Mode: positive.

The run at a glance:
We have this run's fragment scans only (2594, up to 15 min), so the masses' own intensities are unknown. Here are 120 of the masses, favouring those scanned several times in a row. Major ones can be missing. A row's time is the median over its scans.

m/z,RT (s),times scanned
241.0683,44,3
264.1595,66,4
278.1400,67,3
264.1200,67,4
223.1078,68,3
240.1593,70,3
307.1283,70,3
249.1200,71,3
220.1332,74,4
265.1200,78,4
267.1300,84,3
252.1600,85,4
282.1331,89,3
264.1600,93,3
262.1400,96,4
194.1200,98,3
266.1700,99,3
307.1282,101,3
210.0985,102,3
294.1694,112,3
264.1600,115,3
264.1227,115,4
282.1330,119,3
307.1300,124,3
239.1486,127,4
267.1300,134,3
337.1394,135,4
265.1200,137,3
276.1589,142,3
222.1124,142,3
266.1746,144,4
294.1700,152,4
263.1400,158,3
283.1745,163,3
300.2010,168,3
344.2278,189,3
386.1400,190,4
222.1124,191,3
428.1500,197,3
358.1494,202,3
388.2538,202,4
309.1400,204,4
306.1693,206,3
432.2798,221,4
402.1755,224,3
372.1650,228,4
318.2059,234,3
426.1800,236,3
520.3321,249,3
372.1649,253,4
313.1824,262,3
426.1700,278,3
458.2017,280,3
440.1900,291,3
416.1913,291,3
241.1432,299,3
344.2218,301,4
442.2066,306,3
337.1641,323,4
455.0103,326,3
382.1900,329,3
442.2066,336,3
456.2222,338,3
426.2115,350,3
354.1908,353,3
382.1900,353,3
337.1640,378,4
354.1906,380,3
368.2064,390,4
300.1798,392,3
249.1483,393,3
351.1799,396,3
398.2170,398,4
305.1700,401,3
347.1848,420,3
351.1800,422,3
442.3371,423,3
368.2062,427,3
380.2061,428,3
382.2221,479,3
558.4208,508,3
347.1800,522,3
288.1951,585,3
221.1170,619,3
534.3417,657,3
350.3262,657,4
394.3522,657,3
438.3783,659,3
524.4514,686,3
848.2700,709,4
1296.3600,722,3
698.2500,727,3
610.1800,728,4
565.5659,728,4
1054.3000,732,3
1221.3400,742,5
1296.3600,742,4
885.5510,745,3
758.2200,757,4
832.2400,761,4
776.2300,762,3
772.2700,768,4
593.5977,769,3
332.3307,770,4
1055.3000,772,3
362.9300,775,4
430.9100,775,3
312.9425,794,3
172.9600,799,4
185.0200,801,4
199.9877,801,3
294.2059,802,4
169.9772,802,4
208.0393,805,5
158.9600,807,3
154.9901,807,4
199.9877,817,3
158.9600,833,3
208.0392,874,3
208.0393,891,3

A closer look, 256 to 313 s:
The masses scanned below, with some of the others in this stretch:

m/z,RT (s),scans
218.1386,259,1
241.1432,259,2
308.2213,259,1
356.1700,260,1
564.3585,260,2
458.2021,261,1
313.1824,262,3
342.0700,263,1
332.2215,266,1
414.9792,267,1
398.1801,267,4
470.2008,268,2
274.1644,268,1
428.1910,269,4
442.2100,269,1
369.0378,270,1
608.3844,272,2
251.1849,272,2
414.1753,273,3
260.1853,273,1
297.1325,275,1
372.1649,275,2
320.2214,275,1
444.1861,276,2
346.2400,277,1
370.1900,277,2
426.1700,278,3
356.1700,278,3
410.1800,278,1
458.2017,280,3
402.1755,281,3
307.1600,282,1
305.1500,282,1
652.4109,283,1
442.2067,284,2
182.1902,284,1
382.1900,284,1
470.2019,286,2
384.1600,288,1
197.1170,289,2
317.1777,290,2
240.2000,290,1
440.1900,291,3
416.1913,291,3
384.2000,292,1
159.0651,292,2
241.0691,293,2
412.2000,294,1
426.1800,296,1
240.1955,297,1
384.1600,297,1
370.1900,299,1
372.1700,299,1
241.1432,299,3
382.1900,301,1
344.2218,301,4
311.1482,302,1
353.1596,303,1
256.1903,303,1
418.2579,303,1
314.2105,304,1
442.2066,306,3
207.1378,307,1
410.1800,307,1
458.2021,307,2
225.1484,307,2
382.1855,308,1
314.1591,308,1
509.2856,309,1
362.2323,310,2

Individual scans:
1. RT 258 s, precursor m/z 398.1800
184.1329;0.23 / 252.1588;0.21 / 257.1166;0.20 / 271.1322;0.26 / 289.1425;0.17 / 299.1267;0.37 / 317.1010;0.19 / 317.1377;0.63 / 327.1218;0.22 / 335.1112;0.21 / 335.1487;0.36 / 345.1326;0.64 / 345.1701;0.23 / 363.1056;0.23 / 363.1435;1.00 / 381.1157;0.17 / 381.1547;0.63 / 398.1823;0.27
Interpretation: Ion formula C19H28NO8+; adduct and structure open.
Assigned peaks:
  398.1823: C19H28NO8+ precursor
  381.1547: C19H25O8+
  363.1435: C19H23O7+
  345.1326: C19H21O6+
  335.1487: C18H23O6+
  335.1112: C17H19O7+
  327.1218: C19H19O5+
  317.1377: C18H21O5+
  317.1010: C17H17O6+
  299.1267: C18H19O4+
  289.1425: C17H21O4+
  271.1322: C17H19O3+
  257.1166: C16H17O3+
  252.1588: C14H22NO3+
  184.1329: C10H18NO2+

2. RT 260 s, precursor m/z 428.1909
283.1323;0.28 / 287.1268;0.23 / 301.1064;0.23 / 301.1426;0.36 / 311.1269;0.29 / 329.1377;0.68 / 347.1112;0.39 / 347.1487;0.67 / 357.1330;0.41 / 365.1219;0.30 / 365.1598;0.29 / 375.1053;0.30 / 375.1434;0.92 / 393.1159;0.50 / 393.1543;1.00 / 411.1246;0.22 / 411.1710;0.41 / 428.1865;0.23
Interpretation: C20H30NO9+; most likely C20H26O9 as [M+NH4]+. No structure assigned.
Assigned peaks:
  428.1865: C20H30NO9+ precursor
  393.1543: C20H25O8+
  375.1434: C20H23O7+
  365.1598: C19H25O7+
  365.1219: C18H21O8+
  357.1330: C20H21O6+
  347.1487: C19H23O6+
  347.1112: C18H19O7+
  329.1377: C19H21O5+
  311.1269: C19H19O4+
  301.1426: C18H21O4+
  301.1064: C17H17O5+
  287.1268: C17H19O4+
  283.1323: C18H19O3+

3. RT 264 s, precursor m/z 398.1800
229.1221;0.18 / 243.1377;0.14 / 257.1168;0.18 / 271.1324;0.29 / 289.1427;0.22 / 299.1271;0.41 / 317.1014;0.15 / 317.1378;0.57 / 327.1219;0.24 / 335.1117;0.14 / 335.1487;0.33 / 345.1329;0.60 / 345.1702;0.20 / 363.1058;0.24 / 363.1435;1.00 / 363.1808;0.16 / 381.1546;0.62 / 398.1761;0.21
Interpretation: C19H28NO8+; most likely C19H24O8 as [M+NH4]+. No structure assigned.
Assigned peaks:
  398.1761: C19H28NO8+ precursor
  381.1546: C19H25O8+
  363.1435: C19H23O7+
  345.1329: C19H21O6+
  335.1487: C18H23O6+
  335.1117: C17H19O7+
  327.1219: C19H19O5+
  317.1378: C18H21O5+
  317.1014: C17H17O6+
  299.1271: C18H19O4+
  289.1427: C17H21O4+
  271.1324: C17H19O3+
  257.1168: C16H17O3+
  243.1377: C16H19O2+
  229.1221: C15H17O2+

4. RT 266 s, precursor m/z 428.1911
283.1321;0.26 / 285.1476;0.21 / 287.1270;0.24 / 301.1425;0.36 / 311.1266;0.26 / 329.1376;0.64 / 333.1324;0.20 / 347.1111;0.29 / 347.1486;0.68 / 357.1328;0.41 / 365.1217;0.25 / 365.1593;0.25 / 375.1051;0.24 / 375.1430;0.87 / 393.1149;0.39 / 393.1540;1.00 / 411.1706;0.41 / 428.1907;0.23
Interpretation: C20H30NO9+; most likely C20H26O9 as [M+NH4]+. No structure assigned.
Assigned peaks:
  428.1907: C20H30NO9+ precursor
  393.1540: C20H25O8+
  375.1430: C20H23O7+
  365.1593: C19H25O7+
  365.1217: C18H21O8+
  357.1328: C20H21O6+
  347.1486: C19H23O6+
  347.1111: C18H19O7+
  333.1324: C18H21O6+
  329.1376: C19H21O5+
  311.1266: C19H19O4+
  301.1425: C18H21O4+
  287.1270: C17H19O4+
  285.1476: C18H21O3+
  283.1321: C18H19O3+

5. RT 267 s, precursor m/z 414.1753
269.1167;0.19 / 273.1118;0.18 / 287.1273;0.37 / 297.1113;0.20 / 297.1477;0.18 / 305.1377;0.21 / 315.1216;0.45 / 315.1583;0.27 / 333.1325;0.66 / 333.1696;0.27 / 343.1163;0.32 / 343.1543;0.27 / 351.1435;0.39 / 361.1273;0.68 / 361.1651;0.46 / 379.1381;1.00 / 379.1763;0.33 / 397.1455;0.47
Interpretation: C19H28NO9+; most likely C19H24O9 as [M+NH4]+. No structure assigned.
Assigned peaks:
  379.1381: C19H23O8+
  361.1273: C19H21O7+
  351.1435: C18H23O7+
  343.1163: C19H19O6+
  333.1325: C18H21O6+
  315.1216: C18H19O5+
  305.1377: C17H21O5+
  297.1113: C18H17O4+
  287.1273: C17H19O4+
  273.1118: C16H17O4+
  269.1167: C17H17O3+

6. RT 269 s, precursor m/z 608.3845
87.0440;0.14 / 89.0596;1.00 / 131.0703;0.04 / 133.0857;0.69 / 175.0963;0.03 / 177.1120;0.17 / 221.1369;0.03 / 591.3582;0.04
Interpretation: Level 3: C26H54O14 | [M+NH4]+ | HO-PEG13-OH or isomer | OCCOCCOCCOCCOCCOCCOCCOCCOCCOCCOCCOCCOCCO.
Assigned peaks:
  177.1120: C8H17O4+
  133.0857: C6H13O3+
  89.0596: C4H9O2+
  87.0440: C4H7O2+

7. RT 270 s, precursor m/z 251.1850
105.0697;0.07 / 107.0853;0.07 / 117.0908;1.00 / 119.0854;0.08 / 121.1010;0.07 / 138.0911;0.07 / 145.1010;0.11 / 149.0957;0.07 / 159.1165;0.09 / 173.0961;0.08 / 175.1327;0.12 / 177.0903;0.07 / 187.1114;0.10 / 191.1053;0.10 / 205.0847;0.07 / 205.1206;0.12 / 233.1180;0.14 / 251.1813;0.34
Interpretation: C12H27O5+; most likely C12H26O5 as [M+H]+. No structure assigned. Class: Organooxygen compounds.
Assigned peaks:
  175.1327: C9H19O3+
  149.0957: C10H13O+
  121.1010: C9H13+
  119.0854: C9H11+
  117.0908: C6H13O2+
  107.0853: C8H11+
  105.0697: C8H9+

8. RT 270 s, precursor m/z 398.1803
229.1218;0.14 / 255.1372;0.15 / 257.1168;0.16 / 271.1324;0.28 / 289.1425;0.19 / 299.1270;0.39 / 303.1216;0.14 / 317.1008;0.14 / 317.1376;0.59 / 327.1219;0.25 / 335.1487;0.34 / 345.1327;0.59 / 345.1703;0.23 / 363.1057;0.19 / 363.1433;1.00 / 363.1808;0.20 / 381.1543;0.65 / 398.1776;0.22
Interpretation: C19H28NO8+; most likely C19H24O8 as [M+NH4]+. No structure assigned.
Assigned peaks:
  398.1776: C19H28NO8+ precursor
  381.1543: C19H25O8+
  363.1433: C19H23O7+
  345.1327: C19H21O6+
  335.1487: C18H23O6+
  327.1219: C19H19O5+
  317.1376: C18H21O5+
  317.1008: C17H17O6+
  303.1216: C17H19O5+
  299.1270: C18H19O4+
  289.1425: C17H21O4+
  271.1324: C17H19O3+
  257.1168: C16H17O3+
  255.1372: C17H19O2+
  229.1218: C15H17O2+

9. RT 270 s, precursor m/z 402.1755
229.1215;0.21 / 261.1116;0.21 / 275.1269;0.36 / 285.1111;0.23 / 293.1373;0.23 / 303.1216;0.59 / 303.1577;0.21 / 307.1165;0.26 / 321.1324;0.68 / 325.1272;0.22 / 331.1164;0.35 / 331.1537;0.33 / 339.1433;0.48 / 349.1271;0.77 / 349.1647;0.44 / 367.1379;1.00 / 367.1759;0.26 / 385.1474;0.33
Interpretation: C18H28NO9+; most likely C18H24O9 as [M+NH4]+. No structure assigned.
Assigned peaks:
  385.1474: C18H25O9+
  367.1379: C18H23O8+
  349.1271: C18H21O7+
  339.1433: C17H23O7+
  331.1164: C18H19O6+
  325.1272: C16H21O7+
  321.1324: C17H21O6+
  307.1165: C16H19O6+
  303.1216: C17H19O5+
  293.1373: C16H21O5+
  285.1111: C17H17O4+
  275.1269: C16H19O4+
  261.1116: C15H17O4+
  229.1215: C15H17O2+

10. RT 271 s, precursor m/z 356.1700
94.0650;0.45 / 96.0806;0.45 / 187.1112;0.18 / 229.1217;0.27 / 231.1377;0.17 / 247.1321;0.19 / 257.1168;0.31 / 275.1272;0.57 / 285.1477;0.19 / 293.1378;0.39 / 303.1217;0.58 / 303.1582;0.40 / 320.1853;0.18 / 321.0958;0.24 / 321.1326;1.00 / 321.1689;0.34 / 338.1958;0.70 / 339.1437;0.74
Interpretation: Ion formula C17H26NO7+; adduct and structure open.
Assigned peaks:
  339.1437: C17H23O7+
  321.1326: C17H21O6+
  303.1217: C17H19O5+
  293.1378: C16H21O5+
  275.1272: C16H19O4+
  257.1168: C16H17O3+
  247.1321: C15H19O3+
  231.1377: C15H19O2+
  229.1217: C15H17O2+
  187.1112: C13H15O+

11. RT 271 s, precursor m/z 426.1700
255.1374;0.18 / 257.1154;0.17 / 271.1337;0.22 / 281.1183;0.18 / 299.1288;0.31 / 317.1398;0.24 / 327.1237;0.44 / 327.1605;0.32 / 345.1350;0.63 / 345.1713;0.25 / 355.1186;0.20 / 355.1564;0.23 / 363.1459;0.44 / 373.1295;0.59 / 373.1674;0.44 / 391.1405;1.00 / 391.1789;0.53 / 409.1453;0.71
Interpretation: C17H25FN7O3S+ fits the precursor's mass; [M+H]+ of C17H24FN7O3S. Structure not assigned.
Assigned peaks:
  409.1453: C17H22FN6O3S+
  391.1789: C17H25N7O2S+•
  363.1459: C15H21N7O2S+•
  355.1564: C17H21N7S+•
  317.1398: C16H18FN4O2+
  257.1154: C9H14FN6O2+

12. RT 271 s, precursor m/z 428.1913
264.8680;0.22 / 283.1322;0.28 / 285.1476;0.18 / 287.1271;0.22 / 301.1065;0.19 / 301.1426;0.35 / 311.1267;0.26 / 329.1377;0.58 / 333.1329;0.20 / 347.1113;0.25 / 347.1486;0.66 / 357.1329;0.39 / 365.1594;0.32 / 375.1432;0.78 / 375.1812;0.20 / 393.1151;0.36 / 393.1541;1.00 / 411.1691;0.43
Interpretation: C20H30NO9+; most likely C20H26O9 as [M+NH4]+. No structure assigned.
Assigned peaks:
  393.1541: C20H25O8+
  375.1432: C20H23O7+
  365.1594: C19H25O7+
  357.1329: C20H21O6+
  347.1486: C19H23O6+
  347.1113: C18H19O7+
  333.1329: C18H21O6+
  329.1377: C19H21O5+
  311.1267: C19H19O4+
  301.1426: C18H21O4+
  301.1065: C17H17O5+
  287.1271: C17H19O4+
  285.1476: C18H21O3+
  283.1322: C18H19O3+

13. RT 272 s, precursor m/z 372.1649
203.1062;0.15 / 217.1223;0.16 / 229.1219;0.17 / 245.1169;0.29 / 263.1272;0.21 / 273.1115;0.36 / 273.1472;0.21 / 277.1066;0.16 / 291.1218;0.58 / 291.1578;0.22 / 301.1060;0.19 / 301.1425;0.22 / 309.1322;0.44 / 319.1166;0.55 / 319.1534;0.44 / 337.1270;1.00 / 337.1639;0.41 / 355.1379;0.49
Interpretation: C17H26NO8+; most likely C17H22O8 as [M+NH4]+. No structure assigned.
Assigned peaks:
  355.1379: C17H23O8+
  337.1270: C17H21O7+
  319.1166: C17H19O6+
  309.1322: C16H21O6+
  301.1060: C17H17O5+
  291.1218: C16H19O5+
  277.1066: C15H17O5+
  273.1115: C16H17O4+
  263.1272: C15H19O4+
  245.1169: C15H17O3+
  229.1219: C15H17O2+
  217.1223: C14H17O2+
  203.1062: C13H15O2+

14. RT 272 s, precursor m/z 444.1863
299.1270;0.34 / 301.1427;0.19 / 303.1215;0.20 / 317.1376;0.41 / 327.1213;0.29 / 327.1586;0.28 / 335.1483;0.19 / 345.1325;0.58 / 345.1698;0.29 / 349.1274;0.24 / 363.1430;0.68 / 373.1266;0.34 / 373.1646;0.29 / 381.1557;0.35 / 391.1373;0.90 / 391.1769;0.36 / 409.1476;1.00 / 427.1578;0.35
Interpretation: C20H30NO10+; most likely C20H26O10 as [M+NH4]+. No structure assigned.
Assigned peaks:
  427.1578: C20H27O10+
  409.1476: C20H25O9+
  391.1373: C20H23O8+
  373.1266: C20H21O7+
  363.1430: C19H23O7+
  349.1274: C18H21O7+
  345.1325: C19H21O6+
  335.1483: C18H23O6+
  327.1213: C19H19O5+
  317.1376: C18H21O5+
  303.1215: C17H19O5+
  301.1427: C18H21O4+
  299.1270: C18H19O4+

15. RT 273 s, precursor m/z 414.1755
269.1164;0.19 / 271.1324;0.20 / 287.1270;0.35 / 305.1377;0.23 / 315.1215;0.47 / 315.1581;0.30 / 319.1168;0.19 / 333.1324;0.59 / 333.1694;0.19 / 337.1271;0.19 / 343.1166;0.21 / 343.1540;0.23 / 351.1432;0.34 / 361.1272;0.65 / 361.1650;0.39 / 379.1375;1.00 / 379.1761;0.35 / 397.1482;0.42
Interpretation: C19H28NO9+; most likely C19H24O9 as [M+NH4]+. No structure assigned.
Assigned peaks:
  397.1482: C19H25O9+
  379.1375: C19H23O8+
  361.1272: C19H21O7+
  351.1432: C18H23O7+
  343.1166: C19H19O6+
  337.1271: C17H21O7+
  333.1324: C18H21O6+
  319.1168: C17H19O6+
  315.1215: C18H19O5+
  305.1377: C17H21O5+
  287.1270: C17H19O4+
  271.1324: C17H19O3+
  269.1164: C17H17O3+

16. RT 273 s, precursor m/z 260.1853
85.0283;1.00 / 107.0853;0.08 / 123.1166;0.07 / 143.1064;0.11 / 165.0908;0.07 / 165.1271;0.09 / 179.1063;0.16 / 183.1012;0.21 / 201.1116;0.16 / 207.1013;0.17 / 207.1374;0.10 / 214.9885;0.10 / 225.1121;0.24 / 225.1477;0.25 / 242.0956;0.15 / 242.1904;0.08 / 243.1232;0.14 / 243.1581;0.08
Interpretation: C13H26NO4+; most likely C13H22O4 as [M+NH4]+. No structure assigned.
Assigned peaks:
  243.1581: C13H23O4+
  225.1477: C13H21O3+
  207.1374: C13H19O2+
  201.1116: C10H17O4+
  183.1012: C10H15O3+
  179.1063: C11H15O2+
  165.1271: C11H17O+
  165.0908: C10H13O2+
  143.1064: C8H15O2+
  123.1166: C9H15+
  107.0853: C8H11+
  85.0283: C4H5O2+

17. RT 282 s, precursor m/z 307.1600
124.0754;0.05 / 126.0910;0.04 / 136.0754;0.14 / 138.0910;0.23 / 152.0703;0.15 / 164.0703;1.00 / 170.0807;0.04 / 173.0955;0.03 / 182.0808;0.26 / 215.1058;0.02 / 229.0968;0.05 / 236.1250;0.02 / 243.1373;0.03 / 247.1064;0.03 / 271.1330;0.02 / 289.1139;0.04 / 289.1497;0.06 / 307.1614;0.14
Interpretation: Ranked ion formulas (unconfirmed): C11H23N4O6+, score 0.63. Top candidate: [M+H]+ of C11H22N4O6. Under C11H23N4O6+: fragment formulas: 289.1497 C11H21N4O5+, 182.0808 C9H12NO3+, 170.0807 C8H12NO3+, 164.0703 C9H10NO2+, 152.0703 C8H10NO2+, 138.0910 C8H12NO+, 136.0754 C8H10NO+, 126.0910 C7H12NO+, 124.0754 C7H10NO+.

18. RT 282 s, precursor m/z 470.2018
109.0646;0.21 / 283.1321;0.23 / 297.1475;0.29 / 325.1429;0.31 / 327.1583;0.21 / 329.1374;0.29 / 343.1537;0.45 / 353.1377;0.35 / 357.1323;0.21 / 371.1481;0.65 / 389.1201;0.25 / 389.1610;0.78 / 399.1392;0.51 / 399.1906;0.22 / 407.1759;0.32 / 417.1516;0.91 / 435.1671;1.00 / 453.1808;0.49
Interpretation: C22H32NO10+; most likely C22H28O10 as [M+NH4]+. No structure assigned.

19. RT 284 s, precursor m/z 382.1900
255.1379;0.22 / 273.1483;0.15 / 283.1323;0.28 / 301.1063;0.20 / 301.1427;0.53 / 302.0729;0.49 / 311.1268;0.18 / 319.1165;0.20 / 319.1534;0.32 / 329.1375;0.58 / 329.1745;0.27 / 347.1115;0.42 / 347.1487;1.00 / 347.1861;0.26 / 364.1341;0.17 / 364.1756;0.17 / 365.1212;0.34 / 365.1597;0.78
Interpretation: Reads as metal adduct ion.

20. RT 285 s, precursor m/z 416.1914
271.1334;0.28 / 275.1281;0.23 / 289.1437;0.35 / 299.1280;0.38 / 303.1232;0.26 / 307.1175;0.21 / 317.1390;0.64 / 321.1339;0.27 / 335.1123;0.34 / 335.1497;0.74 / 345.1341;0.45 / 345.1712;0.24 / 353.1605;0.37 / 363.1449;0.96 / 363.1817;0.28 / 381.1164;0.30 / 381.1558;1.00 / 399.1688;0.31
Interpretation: C19H30NO9+; most likely C19H26O9 as [M+NH4]+. No structure assigned.

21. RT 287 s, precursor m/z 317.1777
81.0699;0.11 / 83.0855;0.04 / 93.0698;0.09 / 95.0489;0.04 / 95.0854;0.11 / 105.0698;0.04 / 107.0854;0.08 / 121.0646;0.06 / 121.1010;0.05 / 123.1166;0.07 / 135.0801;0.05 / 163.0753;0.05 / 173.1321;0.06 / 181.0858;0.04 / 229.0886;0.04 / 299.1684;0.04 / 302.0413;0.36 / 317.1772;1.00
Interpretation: Small ions: 173.1321 C13H17+, 123.1166 C9H15+, 121.1010 C9H13+, 107.0854 C8H11+, 105.0698 C8H9+, 95.0854 C7H11+, 95.0489 C6H7O+, 93.0698 C7H9+, 83.0855 C6H11+, 81.0699 C6H9+.

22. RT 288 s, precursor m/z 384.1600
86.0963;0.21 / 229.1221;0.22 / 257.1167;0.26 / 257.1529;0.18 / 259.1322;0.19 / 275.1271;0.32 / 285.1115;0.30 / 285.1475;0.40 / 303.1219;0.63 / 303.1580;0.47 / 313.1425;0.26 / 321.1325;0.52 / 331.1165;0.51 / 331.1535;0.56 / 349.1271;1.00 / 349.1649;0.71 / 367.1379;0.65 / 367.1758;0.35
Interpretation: Likely calcium adduct ion: CaC13H32N2O6S+.

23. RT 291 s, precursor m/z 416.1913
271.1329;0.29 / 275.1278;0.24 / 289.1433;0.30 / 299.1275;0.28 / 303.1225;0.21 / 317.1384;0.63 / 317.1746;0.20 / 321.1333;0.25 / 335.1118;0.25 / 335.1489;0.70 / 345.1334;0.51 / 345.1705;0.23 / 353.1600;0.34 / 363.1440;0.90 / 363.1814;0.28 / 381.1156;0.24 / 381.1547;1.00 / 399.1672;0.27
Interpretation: C19H30NO9+; most likely C19H26O9 as [M+NH4]+. No structure assigned.
Assigned peaks:
  381.1547: C19H25O8+
  363.1440: C19H23O7+
  353.1600: C18H25O7+
  345.1334: C19H21O6+
  335.1489: C18H23O6+
  335.1118: C17H19O7+
  321.1333: C17H21O6+
  317.1384: C18H21O5+
  303.1225: C17H19O5+
  299.1275: C18H19O4+
  289.1433: C17H21O4+
  275.1278: C16H19O4+
  271.1329: C17H19O3+

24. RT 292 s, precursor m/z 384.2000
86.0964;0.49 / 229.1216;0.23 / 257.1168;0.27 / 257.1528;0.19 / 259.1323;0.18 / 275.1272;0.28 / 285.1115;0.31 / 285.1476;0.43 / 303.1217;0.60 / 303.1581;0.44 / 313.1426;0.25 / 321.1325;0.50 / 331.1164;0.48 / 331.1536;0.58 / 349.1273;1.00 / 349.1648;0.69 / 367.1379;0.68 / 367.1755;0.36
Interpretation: Ion formula C19H30NO7+; adduct and structure open.
Assigned peaks:
  367.1755: C19H27O7+
  349.1648: C19H25O6+
  331.1536: C19H23O5+
  321.1325: C17H21O6+
  313.1426: C19H21O4+
  303.1581: C18H23O4+
  303.1217: C17H19O5+
  285.1476: C18H21O3+
  285.1115: C17H17O4+
  275.1272: C16H19O4+
  259.1323: C16H19O3+
  257.1528: C17H21O2+
  257.1168: C16H17O3+

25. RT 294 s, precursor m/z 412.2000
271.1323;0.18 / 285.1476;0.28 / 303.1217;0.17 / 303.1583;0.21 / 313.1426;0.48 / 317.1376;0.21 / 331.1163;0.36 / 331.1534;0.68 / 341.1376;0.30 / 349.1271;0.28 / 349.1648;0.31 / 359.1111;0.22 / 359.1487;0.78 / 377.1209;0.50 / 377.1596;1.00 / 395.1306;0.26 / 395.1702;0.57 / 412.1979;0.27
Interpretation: Unknown.

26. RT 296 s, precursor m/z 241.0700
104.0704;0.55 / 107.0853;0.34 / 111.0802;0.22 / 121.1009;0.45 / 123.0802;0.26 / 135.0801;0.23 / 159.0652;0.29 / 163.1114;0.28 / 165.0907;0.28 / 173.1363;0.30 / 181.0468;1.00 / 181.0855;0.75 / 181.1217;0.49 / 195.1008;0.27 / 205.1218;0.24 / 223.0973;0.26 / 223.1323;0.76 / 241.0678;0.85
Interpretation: Ion formula probably C9H14NaO6+.

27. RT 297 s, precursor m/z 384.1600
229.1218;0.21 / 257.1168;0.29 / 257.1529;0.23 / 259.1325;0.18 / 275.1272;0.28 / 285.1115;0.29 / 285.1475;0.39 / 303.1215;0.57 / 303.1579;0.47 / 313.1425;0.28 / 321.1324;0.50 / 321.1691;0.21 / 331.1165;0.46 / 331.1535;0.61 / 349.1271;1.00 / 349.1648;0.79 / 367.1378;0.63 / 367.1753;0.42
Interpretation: Likely calcium adduct ion: CaC13H32N2O6S+.

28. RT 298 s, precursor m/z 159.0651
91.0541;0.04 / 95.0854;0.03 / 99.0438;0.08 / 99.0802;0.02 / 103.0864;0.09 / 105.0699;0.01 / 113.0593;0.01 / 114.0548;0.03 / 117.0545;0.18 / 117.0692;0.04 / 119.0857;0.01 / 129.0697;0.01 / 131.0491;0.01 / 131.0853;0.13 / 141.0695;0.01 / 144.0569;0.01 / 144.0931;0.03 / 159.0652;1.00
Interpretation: Ion formula C7H11O4+; adduct and structure open. Possibly formed in the source.

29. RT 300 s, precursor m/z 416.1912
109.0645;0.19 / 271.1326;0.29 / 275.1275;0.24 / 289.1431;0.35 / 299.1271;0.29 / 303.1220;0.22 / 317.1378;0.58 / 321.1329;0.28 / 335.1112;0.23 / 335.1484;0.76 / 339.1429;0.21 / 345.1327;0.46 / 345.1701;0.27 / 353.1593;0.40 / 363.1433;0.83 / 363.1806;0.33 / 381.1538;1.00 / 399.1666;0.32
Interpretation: C19H30NO9+; most likely C19H26O9 as [M+NH4]+. No structure assigned.
Assigned peaks:
  381.1538: C19H25O8+
  363.1433: C19H23O7+
  353.1593: C18H25O7+
  345.1327: C19H21O6+
  339.1429: C17H23O7+
  335.1484: C18H23O6+
  335.1112: C17H19O7+
  321.1329: C17H21O6+
  317.1378: C18H21O5+
  303.1220: C17H19O5+
  299.1271: C18H19O4+
  289.1431: C17H21O4+
  275.1275: C16H19O4+
  271.1326: C17H19O3+
  109.0645: C7H9O+

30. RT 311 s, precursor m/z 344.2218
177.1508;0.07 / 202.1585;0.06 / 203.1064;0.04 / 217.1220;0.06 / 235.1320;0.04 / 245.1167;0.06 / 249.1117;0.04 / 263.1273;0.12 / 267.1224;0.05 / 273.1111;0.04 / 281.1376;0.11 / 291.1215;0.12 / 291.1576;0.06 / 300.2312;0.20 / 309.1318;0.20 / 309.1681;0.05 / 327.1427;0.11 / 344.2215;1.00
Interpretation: Ion formula C21H30NO3+; adduct and structure open.
Assigned peaks:
  344.2215: C21H30NO3+ precursor
  300.2312: C20H30NO+
  245.1167: C15H17O3+
  235.1320: C14H19O3+
  217.1220: C14H17O2+
  203.1064: C13H15O2+
  202.1585: C14H20N+
  177.1508: C12H19N+•

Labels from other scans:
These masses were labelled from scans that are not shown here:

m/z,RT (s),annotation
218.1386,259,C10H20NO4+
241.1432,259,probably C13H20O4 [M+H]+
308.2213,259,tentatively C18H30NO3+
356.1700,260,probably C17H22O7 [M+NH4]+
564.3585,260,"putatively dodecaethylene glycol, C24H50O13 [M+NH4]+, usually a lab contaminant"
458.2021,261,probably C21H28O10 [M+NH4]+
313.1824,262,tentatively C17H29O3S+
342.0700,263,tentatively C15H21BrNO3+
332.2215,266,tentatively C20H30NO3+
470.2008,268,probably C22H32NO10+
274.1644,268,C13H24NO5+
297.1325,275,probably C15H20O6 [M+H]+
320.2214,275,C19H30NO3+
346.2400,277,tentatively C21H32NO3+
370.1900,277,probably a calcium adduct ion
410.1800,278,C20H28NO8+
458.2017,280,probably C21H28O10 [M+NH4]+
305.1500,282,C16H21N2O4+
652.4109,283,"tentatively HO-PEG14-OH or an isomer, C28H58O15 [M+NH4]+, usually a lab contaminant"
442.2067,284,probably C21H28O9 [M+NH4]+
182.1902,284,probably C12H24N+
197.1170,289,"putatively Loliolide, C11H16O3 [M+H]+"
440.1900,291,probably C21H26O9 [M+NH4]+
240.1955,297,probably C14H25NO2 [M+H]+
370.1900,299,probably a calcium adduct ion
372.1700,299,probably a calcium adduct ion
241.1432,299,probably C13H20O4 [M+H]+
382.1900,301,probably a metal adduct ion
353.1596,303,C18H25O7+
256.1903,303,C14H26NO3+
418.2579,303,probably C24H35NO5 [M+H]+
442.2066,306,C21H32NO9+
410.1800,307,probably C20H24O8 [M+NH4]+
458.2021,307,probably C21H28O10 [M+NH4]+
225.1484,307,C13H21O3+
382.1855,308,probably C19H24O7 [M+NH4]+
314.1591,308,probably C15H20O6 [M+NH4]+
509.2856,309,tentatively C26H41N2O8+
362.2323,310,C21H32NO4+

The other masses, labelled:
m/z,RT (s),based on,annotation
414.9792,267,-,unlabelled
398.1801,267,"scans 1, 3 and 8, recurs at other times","probably C19H24O8 [M+NH4]+ (perhaps background, or a peak's tail)"
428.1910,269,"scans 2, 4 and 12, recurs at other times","probably C20H26O9 [M+NH4]+ (perhaps background, or a peak's tail)"
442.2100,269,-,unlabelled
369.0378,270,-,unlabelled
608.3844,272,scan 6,"tentatively HO-PEG13-OH or an isomer, C26H54O14 [M+NH4]+, usually a lab contaminant"
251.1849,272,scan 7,probably C12H26O5 [M+H]+
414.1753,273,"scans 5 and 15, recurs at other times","probably C19H24O9 [M+NH4]+ (perhaps background, or a peak's tail)"
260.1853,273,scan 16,probably C13H22O4 [M+NH4]+
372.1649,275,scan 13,probably C17H22O8 [M+NH4]+
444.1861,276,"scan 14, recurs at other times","probably C20H26O10 [M+NH4]+ (perhaps background, or a peak's tail)"
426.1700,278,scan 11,probably C17H24FN7O3S [M+H]+
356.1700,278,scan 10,C17H26NO7+
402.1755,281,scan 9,probably C18H24O9 [M+NH4]+
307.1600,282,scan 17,unlabelled
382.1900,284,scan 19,probably a metal adduct ion
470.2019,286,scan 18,probably C22H28O10 [M+NH4]+
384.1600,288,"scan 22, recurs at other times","probably a calcium adduct ion (perhaps background, or a peak's tail)"
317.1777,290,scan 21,unlabelled
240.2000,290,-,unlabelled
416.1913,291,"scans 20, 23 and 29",probably C19H26O9 [M+NH4]+
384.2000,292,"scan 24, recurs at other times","C19H30NO7+ (perhaps background, or a peak's tail)"
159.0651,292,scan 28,probably C7H11O4+
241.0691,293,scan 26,tentatively C9H14NaO6+
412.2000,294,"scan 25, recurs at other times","unlabelled (perhaps background, or a peak's tail)"
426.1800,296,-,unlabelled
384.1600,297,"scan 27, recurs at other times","probably a calcium adduct ion (perhaps background, or a peak's tail)"
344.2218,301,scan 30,C21H30NO3+
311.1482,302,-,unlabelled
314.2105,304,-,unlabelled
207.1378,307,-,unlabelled